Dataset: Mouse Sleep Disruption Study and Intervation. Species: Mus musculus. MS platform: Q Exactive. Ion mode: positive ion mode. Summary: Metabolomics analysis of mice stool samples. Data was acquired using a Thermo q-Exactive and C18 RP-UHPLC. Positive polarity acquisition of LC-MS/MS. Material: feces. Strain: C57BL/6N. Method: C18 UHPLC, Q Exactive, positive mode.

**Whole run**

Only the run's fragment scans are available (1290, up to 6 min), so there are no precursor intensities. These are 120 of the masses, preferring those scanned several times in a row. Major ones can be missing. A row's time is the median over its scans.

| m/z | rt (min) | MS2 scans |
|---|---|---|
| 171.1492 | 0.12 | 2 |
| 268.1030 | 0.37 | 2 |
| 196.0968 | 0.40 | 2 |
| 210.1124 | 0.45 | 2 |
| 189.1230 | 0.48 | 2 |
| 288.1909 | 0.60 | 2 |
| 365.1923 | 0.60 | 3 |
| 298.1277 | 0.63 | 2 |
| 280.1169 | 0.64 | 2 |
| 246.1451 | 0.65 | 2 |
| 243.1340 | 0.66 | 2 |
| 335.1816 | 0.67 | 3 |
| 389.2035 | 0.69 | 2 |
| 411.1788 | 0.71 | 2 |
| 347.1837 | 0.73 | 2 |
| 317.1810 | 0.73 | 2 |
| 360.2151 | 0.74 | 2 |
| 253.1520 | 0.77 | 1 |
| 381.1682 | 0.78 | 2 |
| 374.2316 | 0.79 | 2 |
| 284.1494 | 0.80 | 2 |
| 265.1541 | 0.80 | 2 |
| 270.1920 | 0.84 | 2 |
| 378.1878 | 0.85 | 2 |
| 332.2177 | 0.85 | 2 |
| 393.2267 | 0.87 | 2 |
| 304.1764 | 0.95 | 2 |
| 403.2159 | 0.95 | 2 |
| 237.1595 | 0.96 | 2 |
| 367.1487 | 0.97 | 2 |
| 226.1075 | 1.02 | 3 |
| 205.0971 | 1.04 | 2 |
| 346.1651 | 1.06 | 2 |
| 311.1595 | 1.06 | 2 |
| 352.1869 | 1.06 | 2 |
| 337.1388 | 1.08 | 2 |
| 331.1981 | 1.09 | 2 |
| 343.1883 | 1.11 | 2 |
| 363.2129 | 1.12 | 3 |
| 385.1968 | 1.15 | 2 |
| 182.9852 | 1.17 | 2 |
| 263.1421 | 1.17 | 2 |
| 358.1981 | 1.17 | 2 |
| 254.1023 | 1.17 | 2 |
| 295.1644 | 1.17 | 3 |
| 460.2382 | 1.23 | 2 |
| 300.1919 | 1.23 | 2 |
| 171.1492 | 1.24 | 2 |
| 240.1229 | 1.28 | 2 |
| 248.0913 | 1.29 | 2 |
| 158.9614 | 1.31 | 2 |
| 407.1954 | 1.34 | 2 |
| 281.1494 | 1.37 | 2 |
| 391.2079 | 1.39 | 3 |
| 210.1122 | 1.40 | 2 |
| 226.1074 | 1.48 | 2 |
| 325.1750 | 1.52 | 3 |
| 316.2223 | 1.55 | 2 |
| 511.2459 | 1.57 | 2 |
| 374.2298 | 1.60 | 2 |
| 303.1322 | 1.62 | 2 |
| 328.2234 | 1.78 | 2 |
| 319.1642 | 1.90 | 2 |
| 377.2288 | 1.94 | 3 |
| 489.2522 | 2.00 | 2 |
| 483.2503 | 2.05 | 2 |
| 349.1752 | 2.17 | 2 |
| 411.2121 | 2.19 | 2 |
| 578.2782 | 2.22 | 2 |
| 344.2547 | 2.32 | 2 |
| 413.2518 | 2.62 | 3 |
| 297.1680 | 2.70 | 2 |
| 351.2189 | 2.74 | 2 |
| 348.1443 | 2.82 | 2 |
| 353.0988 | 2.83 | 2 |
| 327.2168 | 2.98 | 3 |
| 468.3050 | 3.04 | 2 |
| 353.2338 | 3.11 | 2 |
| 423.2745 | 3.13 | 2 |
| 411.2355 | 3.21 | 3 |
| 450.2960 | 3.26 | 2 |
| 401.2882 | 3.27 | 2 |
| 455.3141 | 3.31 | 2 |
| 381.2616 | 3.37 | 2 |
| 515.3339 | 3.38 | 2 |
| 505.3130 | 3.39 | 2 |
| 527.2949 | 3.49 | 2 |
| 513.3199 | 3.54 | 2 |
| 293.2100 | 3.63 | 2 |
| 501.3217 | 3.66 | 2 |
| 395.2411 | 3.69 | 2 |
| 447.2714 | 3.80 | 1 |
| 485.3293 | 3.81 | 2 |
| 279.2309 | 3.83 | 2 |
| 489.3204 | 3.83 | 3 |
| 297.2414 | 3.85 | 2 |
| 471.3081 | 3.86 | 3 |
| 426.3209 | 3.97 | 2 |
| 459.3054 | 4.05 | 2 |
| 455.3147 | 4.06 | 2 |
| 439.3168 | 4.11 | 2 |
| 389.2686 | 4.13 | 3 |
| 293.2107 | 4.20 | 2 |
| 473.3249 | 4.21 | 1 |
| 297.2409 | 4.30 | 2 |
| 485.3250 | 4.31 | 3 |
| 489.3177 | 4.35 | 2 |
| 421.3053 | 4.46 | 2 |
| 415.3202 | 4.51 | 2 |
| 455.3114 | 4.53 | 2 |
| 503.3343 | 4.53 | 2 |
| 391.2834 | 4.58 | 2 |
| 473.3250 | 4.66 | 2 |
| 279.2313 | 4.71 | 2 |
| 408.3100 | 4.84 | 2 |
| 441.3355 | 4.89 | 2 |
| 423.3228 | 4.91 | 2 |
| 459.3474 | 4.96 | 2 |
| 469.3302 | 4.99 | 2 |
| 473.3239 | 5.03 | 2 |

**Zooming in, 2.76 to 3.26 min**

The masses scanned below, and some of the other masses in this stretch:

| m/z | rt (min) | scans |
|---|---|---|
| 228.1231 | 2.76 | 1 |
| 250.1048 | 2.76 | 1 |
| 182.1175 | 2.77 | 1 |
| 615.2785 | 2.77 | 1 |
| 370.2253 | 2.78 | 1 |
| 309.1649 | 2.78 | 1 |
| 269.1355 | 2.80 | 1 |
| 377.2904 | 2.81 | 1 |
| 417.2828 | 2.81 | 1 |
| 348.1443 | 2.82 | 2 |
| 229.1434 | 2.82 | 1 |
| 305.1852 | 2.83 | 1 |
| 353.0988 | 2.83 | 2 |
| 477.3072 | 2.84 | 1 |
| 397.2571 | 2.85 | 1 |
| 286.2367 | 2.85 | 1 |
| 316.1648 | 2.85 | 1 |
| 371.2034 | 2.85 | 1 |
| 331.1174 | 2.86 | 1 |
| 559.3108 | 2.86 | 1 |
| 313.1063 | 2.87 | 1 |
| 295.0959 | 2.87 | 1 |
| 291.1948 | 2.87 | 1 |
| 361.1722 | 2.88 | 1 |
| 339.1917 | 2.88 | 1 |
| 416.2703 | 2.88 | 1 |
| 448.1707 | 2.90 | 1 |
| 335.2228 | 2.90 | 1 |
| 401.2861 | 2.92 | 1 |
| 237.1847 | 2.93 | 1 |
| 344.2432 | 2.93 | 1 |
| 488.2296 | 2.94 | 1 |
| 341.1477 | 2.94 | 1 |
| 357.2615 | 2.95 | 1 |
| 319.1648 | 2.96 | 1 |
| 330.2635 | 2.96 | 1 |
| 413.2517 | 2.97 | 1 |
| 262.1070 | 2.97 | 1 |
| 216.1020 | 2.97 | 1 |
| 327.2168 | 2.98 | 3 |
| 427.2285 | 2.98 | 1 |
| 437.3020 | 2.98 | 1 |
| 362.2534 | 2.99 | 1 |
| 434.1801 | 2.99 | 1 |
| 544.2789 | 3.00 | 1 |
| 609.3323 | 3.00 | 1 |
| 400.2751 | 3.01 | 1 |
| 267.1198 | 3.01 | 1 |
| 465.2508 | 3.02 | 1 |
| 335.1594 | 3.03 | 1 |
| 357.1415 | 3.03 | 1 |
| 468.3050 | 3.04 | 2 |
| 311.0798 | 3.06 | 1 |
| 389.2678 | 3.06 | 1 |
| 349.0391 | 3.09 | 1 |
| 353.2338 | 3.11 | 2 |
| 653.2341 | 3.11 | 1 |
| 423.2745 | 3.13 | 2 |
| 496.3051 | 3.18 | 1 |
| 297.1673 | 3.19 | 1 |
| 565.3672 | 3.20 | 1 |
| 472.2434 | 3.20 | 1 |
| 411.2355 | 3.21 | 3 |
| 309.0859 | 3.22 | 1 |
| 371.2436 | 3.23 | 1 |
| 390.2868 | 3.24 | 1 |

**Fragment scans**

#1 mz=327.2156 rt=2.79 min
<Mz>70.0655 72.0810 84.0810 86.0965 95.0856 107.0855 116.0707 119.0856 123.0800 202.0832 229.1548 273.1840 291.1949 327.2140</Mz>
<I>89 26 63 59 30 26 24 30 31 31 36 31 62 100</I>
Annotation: Precursor loses 2 H2O to 291.1949, 3 H2O to 273.1840. By mass alone: 119.0856 C9H11+, 116.0707 C5H10NO2+, 107.0855 C8H11+, 95.0856 C7H11+, 86.0965 C5H12N+, 84.0810 C5H10N+, 72.0810 C4H10N+, 70.0655 C4H8N+. No formula scored well. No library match.

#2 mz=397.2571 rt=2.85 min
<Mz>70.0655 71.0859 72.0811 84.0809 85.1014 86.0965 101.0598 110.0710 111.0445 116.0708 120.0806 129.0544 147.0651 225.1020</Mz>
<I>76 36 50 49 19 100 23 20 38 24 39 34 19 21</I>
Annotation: By mass alone: 116.0708 C5H10NO2+, 86.0965 C5H12N+, 85.1014 C6H13+, 84.0809 C5H10N+, 72.0811 C4H10N+, 71.0859 C5H11+, 70.0655 C4H8N+. No formula scored well. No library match.

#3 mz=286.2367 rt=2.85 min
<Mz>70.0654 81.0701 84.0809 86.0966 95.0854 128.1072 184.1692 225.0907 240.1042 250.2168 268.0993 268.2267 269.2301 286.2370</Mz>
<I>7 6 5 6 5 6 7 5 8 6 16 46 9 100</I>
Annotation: C16H32NO3+; most likely C16H31NO3 as [M+H]+. No structure assigned.
Annotated peaks:
  70.0654 C4H8N+
  81.0701 C6H9+
  84.0809 C5H10N+
  86.0966 C5H12N+
  95.0854 C7H11+ (C9H21NO3 lost)
  128.1072 C7H14NO+ (C9H18O2 lost)
  184.1692 C11H22NO+ (C5H10O2 lost)
  250.2168 C16H28NO+ (2 H2O lost)
  268.2267 C16H30NO2+ (H2O lost)
  286.2370 precursor
Candidates for C16H31NO3 [M+H]+, with the chance of each:
  CC1NC(CCCCCCCCCC(=O)O)CCC1O (in silico) (0.13)
  not listed (0.87)

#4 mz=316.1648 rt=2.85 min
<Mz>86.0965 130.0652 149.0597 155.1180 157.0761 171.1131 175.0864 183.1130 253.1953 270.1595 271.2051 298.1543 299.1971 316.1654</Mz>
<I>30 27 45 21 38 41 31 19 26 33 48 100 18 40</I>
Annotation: [M+H]+ of C17H21N3O3; probably CC(C)CC1NC(=O)C2CC3(O)c4ccccc4NC3N2C1=O or a near isomer.
Annotated peaks:
  86.0965 C5H12N+
  130.0652 C9H8N+ (C8H14N2O3 lost)
  149.0597 C9H9O2+ (C8H13N3O lost)
  155.1180 C8H15N2O+ (C9H7NO2 lost)
  157.0761 C10H9N2+ (C7H13NO3 lost)
  171.1131 C8H15N2O2+ (C9H7NO lost)
  175.0864 C10H11N2O+ (C7H11NO2 lost)
  183.1130 C9H15N2O2+ (C8H7NO lost)
  270.1595 C16H20N3O+ (CH2O2 lost)
  298.1543 C17H20N3O2+ (H2O lost)
  316.1654 precursor
Candidates for C17H21N3O3 [M+H]+, with the chance of each:
  CC(C)CC1NC(=O)C2CC3(O)c4ccccc4NC3N2C1=O (0.36)
  CCC(C)C1NC(=O)C2CC3(O)c4ccccc4NC3N2C1=O (in silico) (0.04)
  not listed (0.60)

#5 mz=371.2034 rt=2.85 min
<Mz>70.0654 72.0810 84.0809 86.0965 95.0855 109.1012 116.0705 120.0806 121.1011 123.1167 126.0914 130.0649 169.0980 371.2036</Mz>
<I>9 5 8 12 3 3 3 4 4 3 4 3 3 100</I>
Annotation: By mass alone: 130.0649 C9H8N+, 123.1167 C9H15+, 121.1011 C9H13+, 116.0705 C5H10NO2+, 109.1012 C8H13+, 95.0855 C7H11+, 86.0965 C5H12N+, 84.0809 C5H10N+, 72.0810 C4H10N+, 70.0654 C4H8N+. Formula candidates: C14H31N2O9+, score 0.21. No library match.

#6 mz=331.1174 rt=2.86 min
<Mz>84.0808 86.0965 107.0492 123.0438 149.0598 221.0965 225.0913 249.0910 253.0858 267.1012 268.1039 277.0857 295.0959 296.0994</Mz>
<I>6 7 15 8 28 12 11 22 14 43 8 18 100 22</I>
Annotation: C18H19O6+; most likely C18H18O6 as [M+H]+. No structure assigned.
Annotated peaks:
  107.0492 C7H7O+
  123.0438 C7H7O2+
  149.0598 C9H9O2+ (C9H10O4 lost)
  221.0965 C16H13O+ (C2H6O5 lost)
  225.0913 C15H13O2+ (C3H6O4 lost)
  249.0910 C17H13O2+
  253.0858 C16H13O3+ (C2H6O3 lost)
  267.1012 C17H15O3+ (CH2O2 + H2O lost)
  277.0857 C18H13O3+ (3 H2O lost)
  295.0959 C18H15O4+ (2 H2O lost)
Candidates for C18H18O6 [M+H]+, with the chance of each:
  O=C(O)CCc1ccc(O)c(-c2cc(CCC(=O)O)ccc2O)c1 (0.25)
  O=C(O)CCc1ccc(Oc2cc(CCC(=O)O)ccc2O)cc1 (0.08)
  not listed (0.67)

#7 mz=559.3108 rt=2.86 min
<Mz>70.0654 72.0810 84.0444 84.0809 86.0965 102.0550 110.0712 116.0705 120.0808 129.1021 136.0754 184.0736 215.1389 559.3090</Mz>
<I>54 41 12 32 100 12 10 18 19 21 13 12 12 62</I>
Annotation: By mass alone: 116.0705 C5H10NO2+, 102.0550 C4H8NO2+, 86.0965 C5H12N+, 84.0809 C5H10N+, 84.0444 C4H6NO+, 72.0810 C4H10N+, 70.0654 C4H8N+. No formula scored well. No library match.

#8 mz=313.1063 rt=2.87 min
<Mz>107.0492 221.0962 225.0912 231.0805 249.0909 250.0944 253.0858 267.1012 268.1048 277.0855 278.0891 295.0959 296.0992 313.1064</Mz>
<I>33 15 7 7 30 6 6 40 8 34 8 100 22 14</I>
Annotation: Comes out with scan 6, and together they fit one molecule, C18H18O6, as [M+H]+ there and [M+H-H2O]+ here. That would make the ion C18H17O5+.
Annotated peaks:
  107.0492 C7H7O+
  221.0962 C16H13O+ (C2H4O4 lost)
  225.0912 C15H13O2+ (C3H4O3 lost)
  231.0805 C17H11O+
  249.0909 C17H13O2+ (CH2O2 + H2O lost)
  253.0858 C16H13O3+ (C2H4O2 lost)
  267.1012 C17H15O3+ (CH2O2 lost)
  277.0855 C18H13O3+ (2 H2O lost)
  295.0959 C18H15O4+ (H2O lost)
  313.1064 precursor

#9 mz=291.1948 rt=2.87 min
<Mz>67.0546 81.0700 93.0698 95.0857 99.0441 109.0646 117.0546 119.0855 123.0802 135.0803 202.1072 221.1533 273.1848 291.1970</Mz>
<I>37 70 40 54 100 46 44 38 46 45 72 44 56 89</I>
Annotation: Precursor loses H2O to 273.1848. By mass alone: 119.0855 C9H11+, 117.0546 C5H9O3+, 95.0857 C7H11+, 93.0698 C7H9+, 81.0700 C6H9+, 67.0546 C5H7+. No formula scored well. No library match.

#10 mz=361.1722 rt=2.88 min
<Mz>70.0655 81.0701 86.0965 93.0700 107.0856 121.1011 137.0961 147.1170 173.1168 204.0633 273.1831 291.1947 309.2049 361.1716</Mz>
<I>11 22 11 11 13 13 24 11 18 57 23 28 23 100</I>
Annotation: Tentative composition C17H26N2NaO5+. Another ion of the same compound would help confirm this.
Annotated peaks:
  70.0655 C4H8N+
  81.0701 C6H9+
  86.0965 C5H12N+
  93.0700 C7H9+
  107.0856 C8H11+
  121.1011 C9H13+
  137.0961 C9H13O+
  147.1170 C11H15+
  173.1168 C9H17O3+ (C8H9N2NaO2 lost)
  204.0633 C9H11NNaO3+ (C8H15NO2 lost)
  273.1831 C16H26NaO2+ (CN2O3 lost)
  361.1716 precursor

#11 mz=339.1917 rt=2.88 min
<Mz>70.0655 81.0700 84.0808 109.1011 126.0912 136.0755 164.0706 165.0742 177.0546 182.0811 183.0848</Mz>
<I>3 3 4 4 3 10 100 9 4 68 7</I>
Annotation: Tentative composition C20H28NaO3+. Another ion of the same compound would help confirm this. Some main peaks are unassigned, so the spectrum may be mixed.

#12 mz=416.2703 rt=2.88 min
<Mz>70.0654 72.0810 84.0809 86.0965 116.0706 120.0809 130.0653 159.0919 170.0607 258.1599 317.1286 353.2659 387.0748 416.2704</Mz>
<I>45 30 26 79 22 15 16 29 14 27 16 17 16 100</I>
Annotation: By mass alone: 130.0653 C9H8N+, 116.0706 C5H10NO2+, 86.0965 C5H12N+, 84.0809 C5H10N+, 72.0810 C4H10N+, 70.0654 C4H8N+. No formula scored well. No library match.

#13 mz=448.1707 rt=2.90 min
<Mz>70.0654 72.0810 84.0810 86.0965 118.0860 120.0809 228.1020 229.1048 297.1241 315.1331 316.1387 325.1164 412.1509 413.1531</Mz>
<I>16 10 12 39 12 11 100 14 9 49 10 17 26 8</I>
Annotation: Tentative composition C24H27NNaO6+. Another ion of the same compound would help confirm this.
Annotated peaks:
  70.0654 C4H8N+
  72.0810 C4H10N+
  84.0810 C5H10N+
  86.0965 C5H12N+
  118.0860 C5H12NO2+
  228.1020 C14H14NO2+
  297.1241 C20H18NaO+ (C4H9NO5 lost)
  315.1331 C20H20NaO2+ (C4H7NO4 lost)

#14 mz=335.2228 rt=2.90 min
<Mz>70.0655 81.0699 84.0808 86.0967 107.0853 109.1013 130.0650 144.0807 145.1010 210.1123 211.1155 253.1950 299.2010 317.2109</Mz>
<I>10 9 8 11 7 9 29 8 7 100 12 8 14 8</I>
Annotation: Precursor loses 2 H2O to 299.2010. By mass alone: 145.1010 C11H13+, 144.0807 C10H10N+, 130.0650 C9H8N+, 109.1013 C8H13+, 107.0853 C8H11+, 86.0967 C5H12N+, 84.0808 C5H10N+, 81.0699 C6H9+, 70.0655 C4H8N+. No formula scored well. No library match.

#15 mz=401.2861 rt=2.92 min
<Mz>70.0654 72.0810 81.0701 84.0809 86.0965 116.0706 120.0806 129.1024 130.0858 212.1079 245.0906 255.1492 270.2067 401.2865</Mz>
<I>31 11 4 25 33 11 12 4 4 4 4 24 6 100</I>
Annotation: By mass alone: 116.0706 C5H10NO2+, 86.0965 C5H12N+, 84.0809 C5H10N+, 81.0701 C6H9+, 72.0810 C4H10N+, 70.0654 C4H8N+. No formula scored well. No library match.

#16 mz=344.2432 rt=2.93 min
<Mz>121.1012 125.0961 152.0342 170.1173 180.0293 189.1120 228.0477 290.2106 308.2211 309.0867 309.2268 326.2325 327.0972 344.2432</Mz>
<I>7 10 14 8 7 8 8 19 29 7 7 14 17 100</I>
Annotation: The ion is C18H34NO5+.
Annotated peaks:
  121.1012 C9H13+
  125.0961 C8H13O+
  152.0342 C7H6NO3+
  170.1173 C9H16NO2+ (C9H18O3 lost)
  189.1120 C9H17O4+ (C9H17NO lost)
  290.2106 C18H28NO2+ (3 H2O lost)
  308.2211 C18H30NO3+ (2 H2O lost)
  326.2325 C18H32NO4+ (H2O lost)
  344.2432 precursor

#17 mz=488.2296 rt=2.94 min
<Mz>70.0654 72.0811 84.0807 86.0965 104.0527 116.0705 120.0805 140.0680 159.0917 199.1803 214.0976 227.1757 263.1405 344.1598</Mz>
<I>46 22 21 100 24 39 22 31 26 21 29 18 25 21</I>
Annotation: Tentatively NC(Cc1c[nH]c2ccccc12)C(=O)NC(Cc1c[nH]c2ccccc12)C(=O)N1CCCC1C(=O)O or a related isomer (C27H29N5O4, [M+H]+). This scan alone may not settle the call.
Annotated peaks:
  70.0654 C4H8N+
  72.0811 C4H10N+
  84.0807 C5H10N+
  86.0965 C5H12N+
  116.0705 C5H10NO2+
  140.0680 C5H8N4O+•
  159.0917 C10H11N2+
  214.0976 C12H12N3O+
  263.1405 C14H19N2O3+
  344.1598 C18H22N3O4+ (C9H8N2 lost)

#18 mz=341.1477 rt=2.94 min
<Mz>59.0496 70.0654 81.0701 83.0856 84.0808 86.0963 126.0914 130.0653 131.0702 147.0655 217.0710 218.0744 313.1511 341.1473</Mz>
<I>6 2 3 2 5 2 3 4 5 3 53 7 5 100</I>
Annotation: C17H22N2NaO4+; most likely C17H22N2O4 as [M+Na]+. No structure assigned. Another ion of the same compound would help confirm this.
Annotated peaks:
  59.0496 C3H7O+
  81.0701 C6H9+
  83.0856 C6H11+
  84.0808 C5H10N+
  86.0963 C5H12N+
  126.0914 C7H12NO+
  130.0653 C9H8N+
  131.0702 C6H11O3+
  147.0655 C6H11O4+ (C11H11N2Na lost)
  217.0710 C10H12NNaO3+•
  313.1511 C16H22N2NaO3+ (CO lost)
  341.1473 precursor

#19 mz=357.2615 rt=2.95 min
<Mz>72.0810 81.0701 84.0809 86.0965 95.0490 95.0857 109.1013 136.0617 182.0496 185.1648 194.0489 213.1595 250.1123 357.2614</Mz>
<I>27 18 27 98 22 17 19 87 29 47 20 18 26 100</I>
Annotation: By mass alone: 109.1013 C8H13+, 95.0857 C7H11+, 86.0965 C5H12N+, 84.0809 C5H10N+, 81.0701 C6H9+, 72.0810 C4H10N+. No formula scored well. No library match.

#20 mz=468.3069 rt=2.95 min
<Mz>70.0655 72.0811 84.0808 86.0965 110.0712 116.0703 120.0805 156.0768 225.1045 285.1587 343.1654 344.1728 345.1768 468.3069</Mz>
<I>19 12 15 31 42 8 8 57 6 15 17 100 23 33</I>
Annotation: Tentative composition C24H42N3O6+. This scan alone may not settle the call.
Annotated peaks:
  70.0655 C4H8N+
  72.0811 C4H10N+
  84.0808 C5H10N+
  86.0965 C5H12N+
  110.0712 C5H8N3+
  116.0703 C5H10NO2+
  156.0768 C6H10N3O2+
  285.1587 C14H23NO5+•
  468.3069 precursor

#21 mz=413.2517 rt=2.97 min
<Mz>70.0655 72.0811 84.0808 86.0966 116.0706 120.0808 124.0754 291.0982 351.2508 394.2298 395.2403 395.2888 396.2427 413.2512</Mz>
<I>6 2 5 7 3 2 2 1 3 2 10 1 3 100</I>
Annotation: Precursor loses H2O to 395.2403. By mass alone: 116.0706 C5H10NO2+, 86.0966 C5H12N+, 84.0808 C5H10N+, 72.0811 C4H10N+, 70.0655 C4H8N+. No formula scored well. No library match.

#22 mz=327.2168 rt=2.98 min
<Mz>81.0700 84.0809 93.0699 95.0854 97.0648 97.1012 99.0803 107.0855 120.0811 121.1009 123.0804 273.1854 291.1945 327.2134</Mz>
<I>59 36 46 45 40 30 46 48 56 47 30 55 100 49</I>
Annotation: Precursor loses 2 H2O to 291.1945, 3 H2O to 273.1854. By mass alone: 121.1009 C9H13+, 107.0855 C8H11+, 97.1012 C7H13+, 95.0854 C7H11+, 93.0699 C7H9+, 84.0809 C5H10N+, 81.0700 C6H9+. No formula scored well. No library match.

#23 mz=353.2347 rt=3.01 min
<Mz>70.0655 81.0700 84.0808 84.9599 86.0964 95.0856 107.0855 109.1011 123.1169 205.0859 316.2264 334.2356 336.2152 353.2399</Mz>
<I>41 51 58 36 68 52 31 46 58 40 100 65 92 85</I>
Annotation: By mass alone: 123.1169 C9H15+, 109.1011 C8H13+, 107.0855 C8H11+, 95.0856 C7H11+, 86.0964 C5H12N+, 84.0808 C5H10N+, 81.0700 C6H9+, 70.0655 C4H8N+. No formula scored well. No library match.

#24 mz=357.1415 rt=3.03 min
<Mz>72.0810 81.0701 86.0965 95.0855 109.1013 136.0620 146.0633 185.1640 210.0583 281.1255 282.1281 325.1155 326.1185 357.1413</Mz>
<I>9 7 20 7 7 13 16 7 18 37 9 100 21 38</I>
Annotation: C17H22N2NaO5+; most likely C17H22N2O5 as [M+Na]+. No structure assigned. Another ion of the same compound would help confirm this.
Annotated peaks:
  72.0810 C4H10N+
  81.0701 C6H9+
  86.0965 C5H12N+
  95.0855 C7H11+
  109.1013 C8H13+
  136.0620 C7H8N2O+•
  281.1255 C15H18N2NaO2+ (C2H4O3 lost)
  325.1155 C16H18N2NaO4+ (CH4O lost)
  357.1413 precursor

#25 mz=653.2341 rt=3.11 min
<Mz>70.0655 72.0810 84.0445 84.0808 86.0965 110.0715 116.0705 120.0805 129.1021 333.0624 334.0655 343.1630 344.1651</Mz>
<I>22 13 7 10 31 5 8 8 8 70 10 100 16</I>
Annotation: By mass alone: 116.0705 C5H10NO2+, 86.0965 C5H12N+, 84.0808 C5H10N+, 84.0445 C4H6NO+, 72.0810 C4H10N+, 70.0655 C4H8N+. No formula scored well. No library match.

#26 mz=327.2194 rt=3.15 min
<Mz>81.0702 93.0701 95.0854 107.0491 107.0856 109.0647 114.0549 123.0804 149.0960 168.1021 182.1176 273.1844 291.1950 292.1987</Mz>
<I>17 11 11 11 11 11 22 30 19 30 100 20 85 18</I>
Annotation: By mass alone: 114.0549 C5H8NO2+, 107.0856 C8H11+, 95.0854 C7H11+, 93.0701 C7H9+, 81.0702 C6H9+. No formula scored well. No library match.

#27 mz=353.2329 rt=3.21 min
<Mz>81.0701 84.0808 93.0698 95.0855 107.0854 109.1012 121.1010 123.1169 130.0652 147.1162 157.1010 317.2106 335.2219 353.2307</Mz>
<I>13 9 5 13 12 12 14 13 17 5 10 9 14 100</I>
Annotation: Precursor loses H2O to 335.2219. Formula candidates: C21H29N4O+, score 0.88. The first would be C21H28N4O as [M+H]+. If C21H29N4O+: fragment formulas: 335.2219 C21H27N4+, 157.1010 C12H13+, 147.1162 C11H15+, 130.0652 C9H8N+, 123.1169 C9H15+, 121.1010 C9H13+, 109.1012 C8H13+, 107.0854 C8H11+, 95.0855 C7H11+, 93.0698 C7H9+, 84.0808 C5H10N+, 81.0701 C6H9+. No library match.

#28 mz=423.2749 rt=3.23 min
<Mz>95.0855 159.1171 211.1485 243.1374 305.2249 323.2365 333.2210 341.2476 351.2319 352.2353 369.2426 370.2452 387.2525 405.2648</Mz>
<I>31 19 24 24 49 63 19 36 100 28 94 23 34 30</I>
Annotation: Precursor loses H2O to 405.2648, 2 H2O to 387.2525, 3 H2O to 369.2426. By mass alone: 159.1171 C12H15+, 95.0855 C7H11+. No formula scored well. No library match.

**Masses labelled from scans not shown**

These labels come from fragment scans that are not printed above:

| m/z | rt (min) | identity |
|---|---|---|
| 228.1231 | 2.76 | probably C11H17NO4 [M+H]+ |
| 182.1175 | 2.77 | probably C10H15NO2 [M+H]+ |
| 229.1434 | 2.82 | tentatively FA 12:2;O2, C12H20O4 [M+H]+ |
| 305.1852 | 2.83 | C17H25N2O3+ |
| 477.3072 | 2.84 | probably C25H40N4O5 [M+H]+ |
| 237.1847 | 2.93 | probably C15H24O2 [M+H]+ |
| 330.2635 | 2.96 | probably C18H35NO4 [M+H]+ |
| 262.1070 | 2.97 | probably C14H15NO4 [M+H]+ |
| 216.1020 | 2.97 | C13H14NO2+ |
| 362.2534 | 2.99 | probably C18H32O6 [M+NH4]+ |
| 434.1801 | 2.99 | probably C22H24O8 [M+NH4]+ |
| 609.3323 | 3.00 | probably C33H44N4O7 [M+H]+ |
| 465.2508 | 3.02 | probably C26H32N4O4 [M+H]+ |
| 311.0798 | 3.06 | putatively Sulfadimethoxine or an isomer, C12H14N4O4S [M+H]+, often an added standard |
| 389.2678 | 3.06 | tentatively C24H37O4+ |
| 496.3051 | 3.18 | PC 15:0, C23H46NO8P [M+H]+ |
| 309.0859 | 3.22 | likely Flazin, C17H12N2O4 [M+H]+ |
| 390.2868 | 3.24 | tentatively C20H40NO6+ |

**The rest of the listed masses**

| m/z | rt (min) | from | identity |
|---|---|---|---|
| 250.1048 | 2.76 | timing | probably [M+Na]+ of the molecule that gives 228.1231 (C11H17NO4) |
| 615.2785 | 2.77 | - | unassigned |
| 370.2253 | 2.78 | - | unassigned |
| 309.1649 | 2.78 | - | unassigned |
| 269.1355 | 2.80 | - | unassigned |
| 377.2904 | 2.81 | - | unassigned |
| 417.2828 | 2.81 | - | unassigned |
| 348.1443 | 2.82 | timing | probably [M+NH4]+ of the molecule that gives 331.1174 (C18H18O6) |
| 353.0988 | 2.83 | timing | probably [M+Na]+ of the molecule that gives 331.1174 (C18H18O6) |
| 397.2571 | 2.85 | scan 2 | unassigned |
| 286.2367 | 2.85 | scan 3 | probably C16H31NO3 [M+H]+ |
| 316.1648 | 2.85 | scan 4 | likely CC(C)CC1NC(=O)C2CC3(O)c4ccccc4NC3N2C1=O or an isomer, C17H21N3O3 [M+H]+ |
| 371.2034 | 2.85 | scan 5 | unassigned |
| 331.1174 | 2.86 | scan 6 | probably C18H18O6 [M+H]+ |
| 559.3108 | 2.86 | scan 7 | unassigned |
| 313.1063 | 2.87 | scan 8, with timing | probably [M+H-H2O]+ of the molecule that gives 331.1174 (C18H18O6) |
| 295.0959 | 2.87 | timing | probably [M+H-2H2O]+ of the molecule that gives 331.1174 (C18H18O6) |
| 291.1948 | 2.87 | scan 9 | unassigned |
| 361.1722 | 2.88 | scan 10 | tentatively C17H26N2NaO5+ |
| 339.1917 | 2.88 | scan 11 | tentatively C20H28NaO3+ (the spectrum may be mixed) |
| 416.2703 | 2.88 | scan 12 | unassigned |
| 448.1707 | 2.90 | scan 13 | tentatively C24H27NNaO6+ |
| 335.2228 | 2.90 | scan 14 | unassigned |
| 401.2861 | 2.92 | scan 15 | unassigned |
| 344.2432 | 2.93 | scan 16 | C18H34NO5+ |
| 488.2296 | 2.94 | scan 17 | tentatively NC(Cc1c[nH]c2ccccc12)C(=O)NC(Cc1c[nH]c2ccccc12)C(=O)N1CCCC1C(=O)O or an isomer, C27H29N5O4 [M+H]+ |
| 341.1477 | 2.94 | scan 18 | probably C17H22N2O4 [M+Na]+ |
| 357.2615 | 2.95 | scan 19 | unassigned |
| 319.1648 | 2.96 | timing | probably [M+H]+ of the molecule that gives 341.1477 (C17H22N2O4) |
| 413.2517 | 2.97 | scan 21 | unassigned |
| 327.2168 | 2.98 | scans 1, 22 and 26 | unassigned |
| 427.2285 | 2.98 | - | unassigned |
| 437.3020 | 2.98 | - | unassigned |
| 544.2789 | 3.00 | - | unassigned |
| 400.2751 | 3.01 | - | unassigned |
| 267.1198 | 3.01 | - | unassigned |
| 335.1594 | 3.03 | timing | probably [M+H]+ of the molecule that gives 357.1415 (C17H22N2O5) |
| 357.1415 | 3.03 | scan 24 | probably C17H22N2O5 [M+Na]+ |
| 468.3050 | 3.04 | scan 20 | tentatively C24H42N3O6+ |
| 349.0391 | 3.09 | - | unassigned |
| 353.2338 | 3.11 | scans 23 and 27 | unassigned |
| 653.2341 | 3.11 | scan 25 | unassigned |
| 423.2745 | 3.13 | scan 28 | unassigned |
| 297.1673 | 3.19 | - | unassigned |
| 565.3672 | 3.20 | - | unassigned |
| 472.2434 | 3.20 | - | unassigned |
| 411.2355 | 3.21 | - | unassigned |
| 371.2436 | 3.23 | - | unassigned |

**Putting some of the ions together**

- At 2.76 min, 2 masses probably come from one molecule, C11H17NO4: 228.1231 [M+H]+ and 250.1048 [M+Na]+.
- At 2.86 min, 5 masses probably come from one molecule, C18H18O6: 331.1174 [M+H]+, 353.0988 [M+Na]+, 348.1443 [M+NH4]+, 313.1063 [M+H-H2O]+ and 295.0959 [M+H-2H2O]+.
- At 2.94 min, 2 masses probably come from one molecule, C17H22N2O4: 341.1477 [M+Na]+ and 319.1648 [M+H]+.
- At 3.03 min, 2 masses probably come from one molecule, C17H22N2O5: 357.1415 [M+Na]+ and 335.1594 [M+H]+.